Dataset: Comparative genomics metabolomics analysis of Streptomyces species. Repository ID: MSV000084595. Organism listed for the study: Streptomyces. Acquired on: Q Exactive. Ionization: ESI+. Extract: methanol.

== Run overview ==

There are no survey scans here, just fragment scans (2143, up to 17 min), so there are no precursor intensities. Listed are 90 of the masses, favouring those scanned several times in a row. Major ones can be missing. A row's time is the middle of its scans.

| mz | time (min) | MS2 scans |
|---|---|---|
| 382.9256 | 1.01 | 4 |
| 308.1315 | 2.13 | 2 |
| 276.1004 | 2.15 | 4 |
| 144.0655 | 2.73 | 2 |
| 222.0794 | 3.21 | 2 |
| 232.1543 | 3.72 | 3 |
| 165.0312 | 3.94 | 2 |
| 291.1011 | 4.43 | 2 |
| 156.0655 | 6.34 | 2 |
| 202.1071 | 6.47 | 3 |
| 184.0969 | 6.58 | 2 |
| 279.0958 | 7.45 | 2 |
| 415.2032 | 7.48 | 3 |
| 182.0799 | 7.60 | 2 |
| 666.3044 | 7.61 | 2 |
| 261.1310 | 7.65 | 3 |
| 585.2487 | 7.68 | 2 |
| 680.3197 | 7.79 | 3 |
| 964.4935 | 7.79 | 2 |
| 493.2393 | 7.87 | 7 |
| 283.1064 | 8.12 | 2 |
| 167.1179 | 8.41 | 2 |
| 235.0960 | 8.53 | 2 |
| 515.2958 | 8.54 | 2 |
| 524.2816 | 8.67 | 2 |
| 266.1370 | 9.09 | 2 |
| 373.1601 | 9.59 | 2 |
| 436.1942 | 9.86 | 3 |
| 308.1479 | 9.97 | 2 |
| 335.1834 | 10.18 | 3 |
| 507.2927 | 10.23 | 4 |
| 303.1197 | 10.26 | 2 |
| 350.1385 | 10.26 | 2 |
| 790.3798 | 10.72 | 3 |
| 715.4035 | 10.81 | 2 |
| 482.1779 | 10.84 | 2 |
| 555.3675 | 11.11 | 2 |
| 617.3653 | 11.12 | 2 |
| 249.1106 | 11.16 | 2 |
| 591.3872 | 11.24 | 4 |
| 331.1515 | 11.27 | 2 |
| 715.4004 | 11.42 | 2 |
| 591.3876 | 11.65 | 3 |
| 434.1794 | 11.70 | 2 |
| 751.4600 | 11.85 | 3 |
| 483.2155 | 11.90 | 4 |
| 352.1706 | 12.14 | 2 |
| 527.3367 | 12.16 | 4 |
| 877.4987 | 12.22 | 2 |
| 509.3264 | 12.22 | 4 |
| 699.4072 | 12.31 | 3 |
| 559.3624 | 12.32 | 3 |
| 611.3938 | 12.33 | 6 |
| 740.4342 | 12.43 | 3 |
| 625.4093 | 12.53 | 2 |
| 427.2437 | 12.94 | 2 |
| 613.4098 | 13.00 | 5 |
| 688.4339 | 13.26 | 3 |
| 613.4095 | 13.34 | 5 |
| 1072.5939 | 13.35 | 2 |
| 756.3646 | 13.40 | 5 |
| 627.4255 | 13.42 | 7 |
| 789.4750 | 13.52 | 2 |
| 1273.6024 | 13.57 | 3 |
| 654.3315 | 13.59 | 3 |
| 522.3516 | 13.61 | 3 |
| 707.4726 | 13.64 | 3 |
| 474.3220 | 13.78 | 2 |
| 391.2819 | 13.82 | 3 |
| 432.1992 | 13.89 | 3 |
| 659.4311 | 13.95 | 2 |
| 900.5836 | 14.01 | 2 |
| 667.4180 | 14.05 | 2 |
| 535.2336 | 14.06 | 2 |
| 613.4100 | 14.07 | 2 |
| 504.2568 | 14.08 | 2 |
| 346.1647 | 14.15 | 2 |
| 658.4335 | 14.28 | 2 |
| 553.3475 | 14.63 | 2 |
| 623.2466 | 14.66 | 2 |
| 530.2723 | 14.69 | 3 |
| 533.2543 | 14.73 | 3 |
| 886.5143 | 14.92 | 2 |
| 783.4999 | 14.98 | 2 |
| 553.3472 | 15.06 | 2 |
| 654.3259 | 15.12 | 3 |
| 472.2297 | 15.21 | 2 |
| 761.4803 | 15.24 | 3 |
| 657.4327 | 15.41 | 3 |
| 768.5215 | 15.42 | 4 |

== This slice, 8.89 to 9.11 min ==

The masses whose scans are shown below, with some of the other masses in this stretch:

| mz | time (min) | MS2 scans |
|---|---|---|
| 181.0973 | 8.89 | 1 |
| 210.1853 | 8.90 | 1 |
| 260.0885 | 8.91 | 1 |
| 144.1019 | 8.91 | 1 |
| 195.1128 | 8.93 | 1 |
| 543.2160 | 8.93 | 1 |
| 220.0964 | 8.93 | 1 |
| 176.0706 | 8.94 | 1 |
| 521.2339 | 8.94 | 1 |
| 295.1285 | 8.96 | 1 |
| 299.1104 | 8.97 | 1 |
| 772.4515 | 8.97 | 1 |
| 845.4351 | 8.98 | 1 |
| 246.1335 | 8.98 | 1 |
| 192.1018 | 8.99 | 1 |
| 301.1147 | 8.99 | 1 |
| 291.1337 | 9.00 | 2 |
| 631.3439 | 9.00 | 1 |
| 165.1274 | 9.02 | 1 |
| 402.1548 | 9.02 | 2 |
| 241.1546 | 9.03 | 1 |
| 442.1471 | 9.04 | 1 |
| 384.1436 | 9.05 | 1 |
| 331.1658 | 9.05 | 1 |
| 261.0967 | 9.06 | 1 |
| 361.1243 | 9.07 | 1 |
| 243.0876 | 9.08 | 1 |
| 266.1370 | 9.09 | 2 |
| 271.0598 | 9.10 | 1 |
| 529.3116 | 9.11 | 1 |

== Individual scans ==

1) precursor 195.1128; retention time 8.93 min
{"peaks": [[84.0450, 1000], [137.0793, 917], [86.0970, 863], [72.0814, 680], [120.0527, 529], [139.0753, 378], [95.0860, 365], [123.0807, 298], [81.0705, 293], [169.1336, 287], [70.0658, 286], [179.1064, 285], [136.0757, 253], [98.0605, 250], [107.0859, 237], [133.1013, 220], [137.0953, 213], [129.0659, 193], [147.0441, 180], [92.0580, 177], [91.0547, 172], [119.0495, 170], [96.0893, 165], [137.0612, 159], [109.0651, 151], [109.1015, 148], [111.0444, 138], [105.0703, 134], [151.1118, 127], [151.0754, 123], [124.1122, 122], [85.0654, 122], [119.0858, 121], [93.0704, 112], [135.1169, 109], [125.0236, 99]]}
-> Ion formula probably C10H15N2O2+. (p = 0.78).
Peak formulas, by exact mass:
151.0754 = C9H11O2+ (CH4N2 lost)
139.0753 = C8H11O2+ (C2H4N2 lost)
136.0757 = C8H10NO+ (C2H5NO lost)
129.0659 = C5H9N2O2+ (C5H6 lost)
124.1122 = C8H14N+ (C2HNO2 lost)
123.0807 = C8H11O+ (C2H4N2O lost)
119.0858 = C9H11+ (CH4N2O2 lost)
119.0495 = C8H7O+ (C2H8N2O lost)
111.0444 = C6H7O2+ (C4H8N2 lost)
109.1015 = C8H13+ (C2H2N2O2 lost)
109.0651 = C7H9O+ (C3H6N2O lost)
107.0859 = C8H11+ (C2H4N2O2 lost)
105.0703 = C8H9+ (C2H6N2O2 lost)
98.0605 = C5H8NO+ (C5H7NO lost)
95.0860 = C7H11+ (C3H4N2O2 lost)
93.0704 = C7H9+ (C3H6N2O2 lost)
91.0547 = C7H7+ (C3H8N2O2 lost)
86.0970 = C5H12N+ (C5H3NO2 lost)
85.0654 = C5H9O+ (C5H6N2O lost)
84.0450 = C4H6NO+ (C6H9NO lost)
81.0705 = C6H9+ (C4H6N2O2 lost)
72.0814 = C4H10N+ (C6H5NO2 lost)
70.0658 = C4H8N+ (C6H7NO2 lost)

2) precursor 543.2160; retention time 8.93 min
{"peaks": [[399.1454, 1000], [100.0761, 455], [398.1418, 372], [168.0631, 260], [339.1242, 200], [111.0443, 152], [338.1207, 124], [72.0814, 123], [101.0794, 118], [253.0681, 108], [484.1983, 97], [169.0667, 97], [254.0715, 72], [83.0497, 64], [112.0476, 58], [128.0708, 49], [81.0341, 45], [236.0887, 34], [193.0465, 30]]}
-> Ion C22H36N2NaO12+, likely [M+Na]+ of C22H36N2O12; structure open. Another ion of the same compound would help confirm this. (p = 0.75).
Peak formulas, by exact mass:
398.1418 = C16H25NNaO9+ (C6H11NO3 lost)
339.1242 = C20H19O5+
338.1207 = C14H21NNaO7+
168.0631 = C6H11NNaO3+
128.0708 = C6H10NO2+
111.0443 = C6H7O2+
100.0761 = C5H10NO+
83.0497 = C5H7O+
81.0341 = C5H5O+
72.0814 = C4H10N+

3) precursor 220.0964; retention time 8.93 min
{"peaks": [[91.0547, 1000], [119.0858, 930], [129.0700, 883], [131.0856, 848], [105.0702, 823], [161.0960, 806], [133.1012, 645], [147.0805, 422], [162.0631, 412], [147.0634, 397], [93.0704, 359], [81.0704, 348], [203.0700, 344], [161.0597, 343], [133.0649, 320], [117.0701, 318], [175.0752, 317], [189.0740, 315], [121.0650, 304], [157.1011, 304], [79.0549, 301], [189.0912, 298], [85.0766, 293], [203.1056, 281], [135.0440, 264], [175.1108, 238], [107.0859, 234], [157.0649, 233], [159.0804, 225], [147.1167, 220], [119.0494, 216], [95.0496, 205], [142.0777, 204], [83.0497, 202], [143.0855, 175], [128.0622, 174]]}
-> Ion formula probably C12H14NO3+. (p = 0.69).
Peak formulas, by exact mass:
203.0700 = C12H11O3+ (NH3 lost)
175.0752 = C11H11O2+ (CH3NO lost)
161.0960 = C11H13O+ (CHNO2 lost)
161.0597 = C10H9O2+ (C2H5NO lost)
159.0804 = C11H11O+ (CH3NO2 lost)
157.0649 = C11H9O+ (CH5NO2 lost)
147.0805 = C10H11O+ (C2H3NO2 lost)
143.0855 = C11H11+ (CH3NO3 lost)
142.0777 = C11H10+•
135.0440 = C8H7O2+ (C4H7NO lost)
133.1012 = C10H13+ (C2HNO3 lost)
133.0649 = C9H9O+ (C3H5NO2 lost)
131.0856 = C10H11+ (C2H3NO3 lost)
129.0700 = C10H9+ (C2H5NO3 lost)
128.0622 = C10H8+•
121.0650 = C8H9O+ (C4H5NO2 lost)
119.0858 = C9H11+ (C3H3NO3 lost)
119.0494 = C8H7O+ (C4H7NO2 lost)
117.0701 = C9H9+ (C3H5NO3 lost)
107.0859 = C8H11+ (C4H3NO3 lost)
105.0702 = C8H9+ (C4H5NO3 lost)
95.0496 = C6H7O+ (C6H7NO2 lost)
93.0704 = C7H9+ (C5H5NO3 lost)
91.0547 = C7H7+ (C5H7NO3 lost)
83.0497 = C5H7O+ (C7H7NO2 lost)
81.0704 = C6H9+ (C6H5NO3 lost)
79.0549 = C6H7+ (C6H7NO3 lost)

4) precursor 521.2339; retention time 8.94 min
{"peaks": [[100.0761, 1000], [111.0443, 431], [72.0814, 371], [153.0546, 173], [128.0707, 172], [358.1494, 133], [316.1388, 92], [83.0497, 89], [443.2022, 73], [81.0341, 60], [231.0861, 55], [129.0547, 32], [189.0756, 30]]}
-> Elutes with scan 2, and together they fit one molecule, C22H36N2O12, as [M+Na]+ there and [M+H]+ here. That would make the ion C22H37N2O12+.
Peak formulas, by exact mass:
443.2022 = C20H31N2O9+ (C2H6O3 lost)
358.1494 = C16H24NO8+ (C6H13NO4 lost)
316.1388 = C14H22NO7+
231.0861 = C10H15O6+
153.0546 = C8H9O3+
128.0707 = C6H10NO2+
111.0443 = C6H7O2+
100.0761 = C5H10NO+
83.0497 = C5H7O+
81.0341 = C5H5O+
72.0814 = C4H10N+

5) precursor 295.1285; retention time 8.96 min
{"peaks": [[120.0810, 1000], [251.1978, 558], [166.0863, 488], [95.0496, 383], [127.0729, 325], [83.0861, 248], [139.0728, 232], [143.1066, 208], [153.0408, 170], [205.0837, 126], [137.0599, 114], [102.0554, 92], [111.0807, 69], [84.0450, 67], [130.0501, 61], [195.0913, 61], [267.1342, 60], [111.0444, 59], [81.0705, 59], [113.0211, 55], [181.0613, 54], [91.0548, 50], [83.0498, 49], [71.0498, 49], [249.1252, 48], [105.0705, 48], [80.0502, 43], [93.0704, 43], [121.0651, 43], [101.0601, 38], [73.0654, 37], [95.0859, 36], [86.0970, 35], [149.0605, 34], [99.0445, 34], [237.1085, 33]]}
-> Ion C14H19N2O5+, likely [M+H]+ of C14H18N2O5; structure open. (p = 0.91). Class: Carboxylic acids and derivatives.
Possible structures for C14H18N2O5 [M+H]+ (probability):
Glutamylphenylalanine, NC(CCC(=O)NC(Cc1ccccc1)C(=O)O)C(=O)O: 34%
CC(=O)NC(CO)C(=O)NC(Cc1ccccc1)C(=O)O: 6%
other: 60%
Peak formulas, by exact mass:
267.1342 = C13H19N2O4+ (CO lost)
195.0913 = C13H11N2+
181.0613 = C8H9N2O3+ (C6H10O2 lost)
166.0863 = C9H12NO2+ (C5H7NO3 lost)
143.1066 = C8H15O2+ (C6H4N2O3 lost)
137.0599 = C8H9O2+ (C6H10N2O3 lost)
130.0501 = C5H8NO3+ (C9H11NO2 lost)
121.0651 = C8H9O+ (C6H10N2O4 lost)
120.0810 = C8H10N+ (C6H9NO5 lost)
111.0807 = C7H11O+ (C7H8N2O4 lost)
111.0444 = C6H7O2+ (C8H12N2O3 lost)
105.0705 = C8H9+ (C6H10N2O5 lost)
102.0554 = C4H8NO2+ (C10H11NO3 lost)
95.0496 = C6H7O+
93.0704 = C7H9+
91.0548 = C7H7+
84.0450 = C4H6NO+
83.0861 = C6H11+
83.0498 = C5H7O+
81.0705 = C6H9+
80.0502 = C5H6N+
71.0498 = C4H7O+

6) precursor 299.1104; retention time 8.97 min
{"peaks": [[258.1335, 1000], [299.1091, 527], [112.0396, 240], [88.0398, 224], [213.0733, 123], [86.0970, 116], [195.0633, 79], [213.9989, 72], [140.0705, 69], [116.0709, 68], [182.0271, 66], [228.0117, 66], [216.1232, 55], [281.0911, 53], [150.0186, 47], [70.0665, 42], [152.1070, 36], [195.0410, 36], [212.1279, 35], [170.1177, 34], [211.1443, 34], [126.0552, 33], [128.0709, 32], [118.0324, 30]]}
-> Low-mass fragments fit 116.0709 C5H10NO2+, 112.0396 C5H6NO2+, 88.0398 C3H6NO2+, 86.0970 C5H12N+.

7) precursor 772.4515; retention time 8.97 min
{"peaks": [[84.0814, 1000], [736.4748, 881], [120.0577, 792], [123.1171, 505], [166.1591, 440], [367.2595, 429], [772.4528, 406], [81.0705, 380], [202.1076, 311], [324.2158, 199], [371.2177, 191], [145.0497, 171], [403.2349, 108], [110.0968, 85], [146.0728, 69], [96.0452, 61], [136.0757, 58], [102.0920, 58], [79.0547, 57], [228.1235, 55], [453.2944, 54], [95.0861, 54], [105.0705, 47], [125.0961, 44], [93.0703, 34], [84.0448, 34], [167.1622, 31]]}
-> Precursor loses HCl to 736.4748. Low-mass fragments fit 166.1591 C11H20N+, 136.0757 C8H10NO+, 123.1171 C9H15+, 110.0968 C7H12N+, 102.0920 C5H12NO+, 96.0452 C5H6NO+, 95.0861 C7H11+, 84.0814 C5H10N+, 81.0705 C6H9+, 79.0547 C6H7+.

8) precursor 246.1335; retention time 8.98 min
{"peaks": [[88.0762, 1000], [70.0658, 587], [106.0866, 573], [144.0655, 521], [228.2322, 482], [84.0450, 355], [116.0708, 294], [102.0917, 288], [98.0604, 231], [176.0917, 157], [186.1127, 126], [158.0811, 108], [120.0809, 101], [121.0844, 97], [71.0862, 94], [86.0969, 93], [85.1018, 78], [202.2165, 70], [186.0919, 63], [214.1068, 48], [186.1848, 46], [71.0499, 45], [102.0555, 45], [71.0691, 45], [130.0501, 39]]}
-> Ion C11H20NO5+, likely [M+H]+ of C11H19NO5; structure open. (p = 0.84). Class: Carboxylic acids and derivatives.
Possible structures for C11H19NO5 [M+H]+ (probability):
2-(butanoylamino)-5-ethoxy-5-oxopentanoic acid, CCCC(=O)NC(CCC(=O)OCC)C(=O)O: 5%
dimethyl (2R)-2-(butanoylamino)pentanedioate, CCCC(=O)NC(CCC(=O)OC)C(=O)OC: 5%
other: 90%
Peak formulas, by exact mass:
186.1127 = C9H16NO3+ (C2H4O2 lost)
176.0917 = C7H14NO4+ (C4H6O lost)
158.0811 = C7H12NO3+ (C4H8O2 lost)
144.0655 = C6H10NO3+ (C5H10O2 lost)
120.0809 = C8H10N+
116.0708 = C5H10NO2+ (C6H10O3 lost)
106.0866 = C4H12NO2+ (C7H8O3 lost)
102.0917 = C5H12NO+ (C6H8O4 lost)
102.0555 = C4H8NO2+ (C7H12O3 lost)
98.0604 = C5H8NO+ (C6H12O4 lost)
88.0762 = C4H10NO+ (C7H10O4 lost)
86.0969 = C5H12N+ (C6H8O5 lost)
85.1018 = C6H13+ (C5H7NO5 lost)
84.0450 = C4H6NO+ (C7H14O4 lost)
71.0862 = C5H11+ (C6H9NO5 lost)
71.0499 = C4H7O+ (C7H13NO4 lost)
70.0658 = C4H8N+ (C7H12O5 lost)

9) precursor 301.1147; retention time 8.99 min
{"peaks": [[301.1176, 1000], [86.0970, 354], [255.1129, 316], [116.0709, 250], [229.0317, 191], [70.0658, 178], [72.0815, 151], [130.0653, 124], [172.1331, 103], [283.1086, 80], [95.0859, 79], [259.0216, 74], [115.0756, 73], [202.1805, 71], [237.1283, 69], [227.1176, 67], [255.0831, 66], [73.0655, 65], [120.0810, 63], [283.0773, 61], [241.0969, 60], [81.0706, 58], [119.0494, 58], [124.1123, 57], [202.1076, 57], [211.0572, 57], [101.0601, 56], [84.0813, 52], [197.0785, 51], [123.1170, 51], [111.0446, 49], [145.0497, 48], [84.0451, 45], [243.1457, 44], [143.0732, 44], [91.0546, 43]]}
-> Low-mass fragments fit 130.0653 C9H8N+, 124.1123 C8H14N+, 123.1170 C9H15+, 120.0810 C8H10N+, 116.0709 C5H10NO2+, 115.0756 C6H11O2+, 111.0446 C6H7O2+, 101.0601 C5H9O2+, 95.0859 C7H11+, 91.0546 C7H7+, 86.0970 C5H12N+, 84.0813 C5H10N+, 84.0451 C4H6NO+, 81.0706 C6H9+, 73.0655 C4H9O+, 72.0815 C4H10N+, 70.0658 C4H8N+.

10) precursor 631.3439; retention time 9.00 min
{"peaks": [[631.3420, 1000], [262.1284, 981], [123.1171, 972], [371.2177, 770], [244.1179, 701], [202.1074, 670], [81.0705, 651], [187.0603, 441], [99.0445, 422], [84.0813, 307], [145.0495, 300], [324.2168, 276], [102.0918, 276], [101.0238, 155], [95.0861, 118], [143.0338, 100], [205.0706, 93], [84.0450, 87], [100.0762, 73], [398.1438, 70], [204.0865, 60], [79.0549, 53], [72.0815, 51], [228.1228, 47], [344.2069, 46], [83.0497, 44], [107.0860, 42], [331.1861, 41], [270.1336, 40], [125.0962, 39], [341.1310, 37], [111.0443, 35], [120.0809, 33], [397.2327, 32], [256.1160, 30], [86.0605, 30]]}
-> Candidate ion formulas, none certain: C30H51N2O12+, score 0.25. Low-mass fragments fit 123.1171 C9H15+, 102.0918 C5H12NO+, 101.0238 C4H5O3+, 100.0762 C5H10NO+, 99.0445 C5H7O2+, 95.0861 C7H11+, 84.0813 C5H10N+, 84.0450 C4H6NO+, 81.0705 C6H9+, 79.0549 C6H7+, 72.0815 C4H10N+.

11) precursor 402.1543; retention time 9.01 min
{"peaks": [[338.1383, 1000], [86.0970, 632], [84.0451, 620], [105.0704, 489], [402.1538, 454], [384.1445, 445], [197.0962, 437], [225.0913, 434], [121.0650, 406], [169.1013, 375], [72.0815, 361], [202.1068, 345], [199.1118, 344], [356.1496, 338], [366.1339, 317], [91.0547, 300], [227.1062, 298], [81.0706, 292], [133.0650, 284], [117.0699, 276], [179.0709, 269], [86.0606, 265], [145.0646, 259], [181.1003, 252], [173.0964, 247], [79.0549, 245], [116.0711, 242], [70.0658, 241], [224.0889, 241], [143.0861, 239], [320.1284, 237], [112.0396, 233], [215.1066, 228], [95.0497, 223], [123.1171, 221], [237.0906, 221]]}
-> Ion C21H24NO7+, likely [M+H]+ of C21H23NO7; structure open. (p = 0.73).
Peak formulas, by exact mass:
402.1538 = precursor
384.1445 = C21H22NO6+ (H2O lost)
366.1339 = C21H20NO5+ (2 H2O lost)
356.1496 = C20H22NO5+ (CH2O2 lost)
338.1383 = C20H20NO4+ (CH2O2 + H2O lost)
320.1284 = C20H18NO3+
237.0906 = C16H13O2+ (C5H11NO5 lost)
227.1062 = C15H15O2+ (C6H9NO5 lost)
225.0913 = C15H13O2+ (C6H11NO5 lost)
215.1066 = C14H15O2+ (C7H9NO5 lost)
199.1118 = C14H15O+
197.0962 = C14H13O+
179.0709 = C10H11O3+
173.0964 = C12H13O+
169.1013 = C13H13+
145.0646 = C10H9O+
143.0861 = C11H11+
133.0650 = C9H9O+
123.1171 = C9H15+
121.0650 = C8H9O+
117.0699 = C9H9+
116.0711 = C5H10NO2+
112.0396 = C5H6NO2+
105.0704 = C8H9+
95.0497 = C6H7O+
91.0547 = C7H7+
86.0970 = C5H12N+
86.0606 = C4H8NO+
84.0451 = C4H6NO+
81.0706 = C6H9+
79.0549 = C6H7+
72.0815 = C4H10N+
70.0658 = C4H8N+

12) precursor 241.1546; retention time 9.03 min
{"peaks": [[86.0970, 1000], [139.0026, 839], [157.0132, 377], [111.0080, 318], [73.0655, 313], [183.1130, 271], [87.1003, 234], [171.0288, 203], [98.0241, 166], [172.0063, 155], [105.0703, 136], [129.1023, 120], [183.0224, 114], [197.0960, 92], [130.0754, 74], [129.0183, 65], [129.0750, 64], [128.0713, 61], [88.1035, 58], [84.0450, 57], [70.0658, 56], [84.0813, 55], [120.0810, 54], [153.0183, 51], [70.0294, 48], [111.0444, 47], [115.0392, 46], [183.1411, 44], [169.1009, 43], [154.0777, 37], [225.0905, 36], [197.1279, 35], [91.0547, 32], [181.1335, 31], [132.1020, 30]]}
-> Composition C12H21N2O3+; not identified further. (p = 0.92). Class: Carboxylic acids and derivatives.
Peak formulas, by exact mass:
183.1130 = C9H15N2O2+ (C3H6O lost)
129.1023 = C6H13N2O+ (C6H8O2 lost)
128.0713 = C6H10NO2+ (C6H11NO lost)
120.0810 = C8H10N+ (C4H11NO3 lost)
115.0392 = C5H7O3+ (C7H14N2 lost)
111.0444 = C6H7O2+ (C6H14N2O lost)
111.0080 = C5H3O3+ (C7H18N2 lost)
105.0703 = C8H9+ (C4H12N2O3 lost)
98.0241 = C4H4NO2+ (C8H17NO lost)
86.0970 = C5H12N+ (C7H9NO3 lost)
84.0813 = C5H10N+ (C7H11NO3 lost)
84.0450 = C4H6NO+ (C8H15NO2 lost)
73.0655 = C4H9O+ (C8H12N2O2 lost)
70.0658 = C4H8N+ (C8H13NO3 lost)
70.0294 = C3H4NO+ (C9H17NO2 lost)

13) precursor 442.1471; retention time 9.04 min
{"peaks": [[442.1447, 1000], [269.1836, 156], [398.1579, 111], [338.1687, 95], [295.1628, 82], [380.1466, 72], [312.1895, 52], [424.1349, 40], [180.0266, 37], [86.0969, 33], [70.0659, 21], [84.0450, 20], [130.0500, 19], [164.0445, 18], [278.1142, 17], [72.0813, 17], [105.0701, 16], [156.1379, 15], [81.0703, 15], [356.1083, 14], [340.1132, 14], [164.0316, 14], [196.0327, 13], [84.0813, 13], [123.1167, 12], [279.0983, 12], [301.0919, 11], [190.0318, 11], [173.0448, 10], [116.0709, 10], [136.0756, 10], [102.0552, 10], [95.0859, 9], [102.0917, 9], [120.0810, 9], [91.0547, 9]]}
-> Precursor loses CO2 to 398.1579. Low-mass fragments fit 130.0500 C5H8NO3+, 123.1167 C9H15+, 120.0810 C8H10N+, 116.0709 C5H10NO2+, 105.0701 C8H9+, 102.0917 C5H12NO+, 102.0552 C4H8NO2+, 95.0859 C7H11+, 91.0547 C7H7+, 86.0969 C5H12N+, 84.0813 C5H10N+, 84.0450 C4H6NO+, 81.0703 C6H9+, 72.0813 C4H10N+, 70.0659 C4H8N+.

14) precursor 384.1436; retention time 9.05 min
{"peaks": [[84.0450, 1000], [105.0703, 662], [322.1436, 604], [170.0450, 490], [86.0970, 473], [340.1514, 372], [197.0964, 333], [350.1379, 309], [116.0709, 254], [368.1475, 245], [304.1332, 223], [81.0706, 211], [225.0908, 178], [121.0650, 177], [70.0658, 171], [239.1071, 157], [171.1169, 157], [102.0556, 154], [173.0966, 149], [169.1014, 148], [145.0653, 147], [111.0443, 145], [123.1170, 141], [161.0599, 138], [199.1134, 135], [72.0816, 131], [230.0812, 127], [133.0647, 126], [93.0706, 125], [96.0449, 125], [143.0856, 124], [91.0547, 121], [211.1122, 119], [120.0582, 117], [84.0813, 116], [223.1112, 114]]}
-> Composition C21H22NO6+; not identified further. Another ion of the same compound would help confirm this. (p = 0.93).
Peak formulas, by exact mass:
322.1436 = C20H20NO3+ (CH2O3 lost)
304.1332 = C20H18NO2+ (CH4O4 lost)
239.1071 = C16H15O2+ (C5H7NO4 lost)
230.0812 = C13H12NO3+ (C8H10O3 lost)
225.0908 = C15H13O2+ (C6H9NO4 lost)
211.1122 = C15H15O+ (C6H7NO5 lost)
197.0964 = C14H13O+ (C7H9NO5 lost)
173.0966 = C12H13O+
171.1169 = C13H15+
170.0450 = C7H8NO4+
169.1014 = C13H13+
161.0599 = C10H9O2+
145.0653 = C10H9O+
143.0856 = C11H11+
133.0647 = C9H9O+
123.1170 = C9H15+
121.0650 = C8H9O+
120.0582 = C8H8O+•
116.0709 = C5H10NO2+
111.0443 = C6H7O2+
105.0703 = C8H9+
102.0556 = C4H8NO2+
96.0449 = C5H6NO+
93.0706 = C7H9+
91.0547 = C7H7+
86.0970 = C5H12N+
84.0813 = C5H10N+
84.0450 = C4H6NO+
81.0706 = C6H9+
72.0816 = C4H10N+
70.0658 = C4H8N+

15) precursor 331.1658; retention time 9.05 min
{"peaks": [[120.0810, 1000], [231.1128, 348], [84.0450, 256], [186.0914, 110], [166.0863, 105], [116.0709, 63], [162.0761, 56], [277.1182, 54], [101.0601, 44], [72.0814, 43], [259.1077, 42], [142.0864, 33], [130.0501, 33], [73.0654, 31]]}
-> Ion formula probably C18H23N2O4+. (p = 0.81). Class: Carboxylic acids and derivatives.
Peak formulas, by exact mass:
277.1182 = C14H17N2O4+ (C4H6 lost)
259.1077 = C14H15N2O3+ (C4H8O lost)
231.1128 = C13H15N2O2+ (C5H8O2 lost)
186.0914 = C12H12NO+ (C6H11NO3 lost)
166.0863 = C9H12NO2+ (C9H11NO2 lost)
162.0761 = C6H12NO4+ (C12H11N lost)
120.0810 = C8H10N+
116.0709 = C5H10NO2+
101.0601 = C5H9O2+
84.0450 = C4H6NO+
72.0814 = C4H10N+

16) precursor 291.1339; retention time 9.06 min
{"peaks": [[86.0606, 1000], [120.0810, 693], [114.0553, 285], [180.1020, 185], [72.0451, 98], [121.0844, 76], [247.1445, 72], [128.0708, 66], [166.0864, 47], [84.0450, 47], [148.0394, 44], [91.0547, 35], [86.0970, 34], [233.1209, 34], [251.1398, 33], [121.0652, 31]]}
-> Ion C15H19N2O4+, likely [M+H]+ of C15H18N2O4; structure open. (p = 0.84). Class: Carboxylic acids and derivatives.
Peak formulas, by exact mass:
247.1445 = C14H19N2O2+ (CO2 lost)
180.1020 = C10H14NO2+ (C5H5NO2 lost)
166.0864 = C9H12NO2+ (C6H7NO2 lost)
148.0394 = C8H6NO2+ (C7H13NO2 lost)
128.0708 = C6H10NO2+ (C9H9NO2 lost)
120.0810 = C8H10N+ (C7H9NO4 lost)
114.0553 = C5H8NO2+ (C10H11NO2 lost)
86.0606 = C4H8NO+
84.0450 = C4H6NO+
72.0451 = C3H6NO+

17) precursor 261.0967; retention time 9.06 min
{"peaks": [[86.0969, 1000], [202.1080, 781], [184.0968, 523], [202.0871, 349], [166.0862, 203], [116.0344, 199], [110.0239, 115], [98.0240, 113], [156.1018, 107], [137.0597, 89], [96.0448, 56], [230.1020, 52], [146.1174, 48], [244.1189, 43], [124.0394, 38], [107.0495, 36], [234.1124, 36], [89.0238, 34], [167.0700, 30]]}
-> Low-mass fragments fit 116.0344 C4H6NO3+, 110.0239 C5H4NO2+, 98.0240 C4H4NO2+, 96.0448 C5H6NO+, 86.0969 C5H12N+.

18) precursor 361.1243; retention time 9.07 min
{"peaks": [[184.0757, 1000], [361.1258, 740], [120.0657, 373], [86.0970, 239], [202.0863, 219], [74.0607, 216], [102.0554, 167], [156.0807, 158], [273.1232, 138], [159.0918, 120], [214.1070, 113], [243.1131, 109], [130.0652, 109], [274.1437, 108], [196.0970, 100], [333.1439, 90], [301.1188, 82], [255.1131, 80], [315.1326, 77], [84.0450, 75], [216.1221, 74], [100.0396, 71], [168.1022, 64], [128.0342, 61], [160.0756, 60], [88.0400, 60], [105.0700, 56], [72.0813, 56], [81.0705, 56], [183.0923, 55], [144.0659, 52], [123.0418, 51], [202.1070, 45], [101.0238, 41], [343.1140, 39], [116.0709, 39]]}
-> Candidate ion formulas, none certain: C14H21N2O9+, score 0.86. Top candidate: [M+H]+ of C14H20N2O9. If C14H21N2O9+: assigned product ions: 214.1070 C10H16NO4+, 202.1070 C9H16NO4+, 202.0863 C12H12NO2+, 196.0970 C10H14NO3+, 184.0757 C12H10NO+, 183.0923 C12H11N2+, 168.1022 C9H14NO2+, 160.0756 C10H10NO+, 159.0918 C10H11N2+, 156.0807 C11H10N+, 144.0659 C6H10NO3+, 130.0652 C9H8N+, 128.0342 C5H6NO3+, 120.0657 C4H10NO3+, 105.0700 C8H9+, 102.0554 C4H8NO2+, 101.0238 C4H5O3+, 100.0396 C4H6NO2+, 88.0400 C3H6NO2+, 86.0970 C5H12N+, 84.0450 C4H6NO+, 81.0705 C6H9+, 74.0607 C3H8NO+, 72.0813 C4H10N+.

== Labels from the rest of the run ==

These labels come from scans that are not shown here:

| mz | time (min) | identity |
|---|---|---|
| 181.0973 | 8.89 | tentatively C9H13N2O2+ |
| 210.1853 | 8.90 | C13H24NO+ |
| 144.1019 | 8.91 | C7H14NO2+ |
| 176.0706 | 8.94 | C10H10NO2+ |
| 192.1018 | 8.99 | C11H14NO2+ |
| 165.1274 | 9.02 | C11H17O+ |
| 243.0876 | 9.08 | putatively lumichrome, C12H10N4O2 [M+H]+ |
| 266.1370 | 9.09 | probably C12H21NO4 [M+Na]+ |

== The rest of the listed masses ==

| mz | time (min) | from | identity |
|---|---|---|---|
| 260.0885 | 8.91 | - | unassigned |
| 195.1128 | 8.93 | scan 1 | tentatively C10H15N2O2+ |
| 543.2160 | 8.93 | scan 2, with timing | probably [M+Na]+ of the molecule that gives 521.2339 (C22H36N2O12) |
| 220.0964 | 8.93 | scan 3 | tentatively C12H14NO3+ |
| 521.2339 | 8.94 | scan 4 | probably C22H36N2O12 [M+H]+ |
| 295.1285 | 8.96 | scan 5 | probably C14H18N2O5 [M+H]+ |
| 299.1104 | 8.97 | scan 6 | unassigned |
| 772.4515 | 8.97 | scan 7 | unassigned |
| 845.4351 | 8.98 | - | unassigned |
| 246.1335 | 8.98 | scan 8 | probably C11H19NO5 [M+H]+ |
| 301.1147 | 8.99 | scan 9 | unassigned |
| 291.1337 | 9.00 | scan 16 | probably C15H18N2O4 [M+H]+ |
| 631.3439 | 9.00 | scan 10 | unassigned |
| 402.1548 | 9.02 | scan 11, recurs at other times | probably C21H23NO7 [M+H]+ (perhaps background, or a peak's tail) |
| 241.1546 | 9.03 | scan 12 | C12H21N2O3+ |
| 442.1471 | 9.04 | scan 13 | unassigned |
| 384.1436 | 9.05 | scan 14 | probably C21H22NO6+ |
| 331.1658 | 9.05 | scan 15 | tentatively C18H23N2O4+ |
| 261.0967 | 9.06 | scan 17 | unassigned |
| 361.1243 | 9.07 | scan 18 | unassigned |
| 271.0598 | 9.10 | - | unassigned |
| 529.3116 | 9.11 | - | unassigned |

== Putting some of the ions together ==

- At 8.94 min, 2 masses probably come from one molecule, C22H36N2O12: 521.2339 [M+H]+ and 543.2160 [M+Na]+.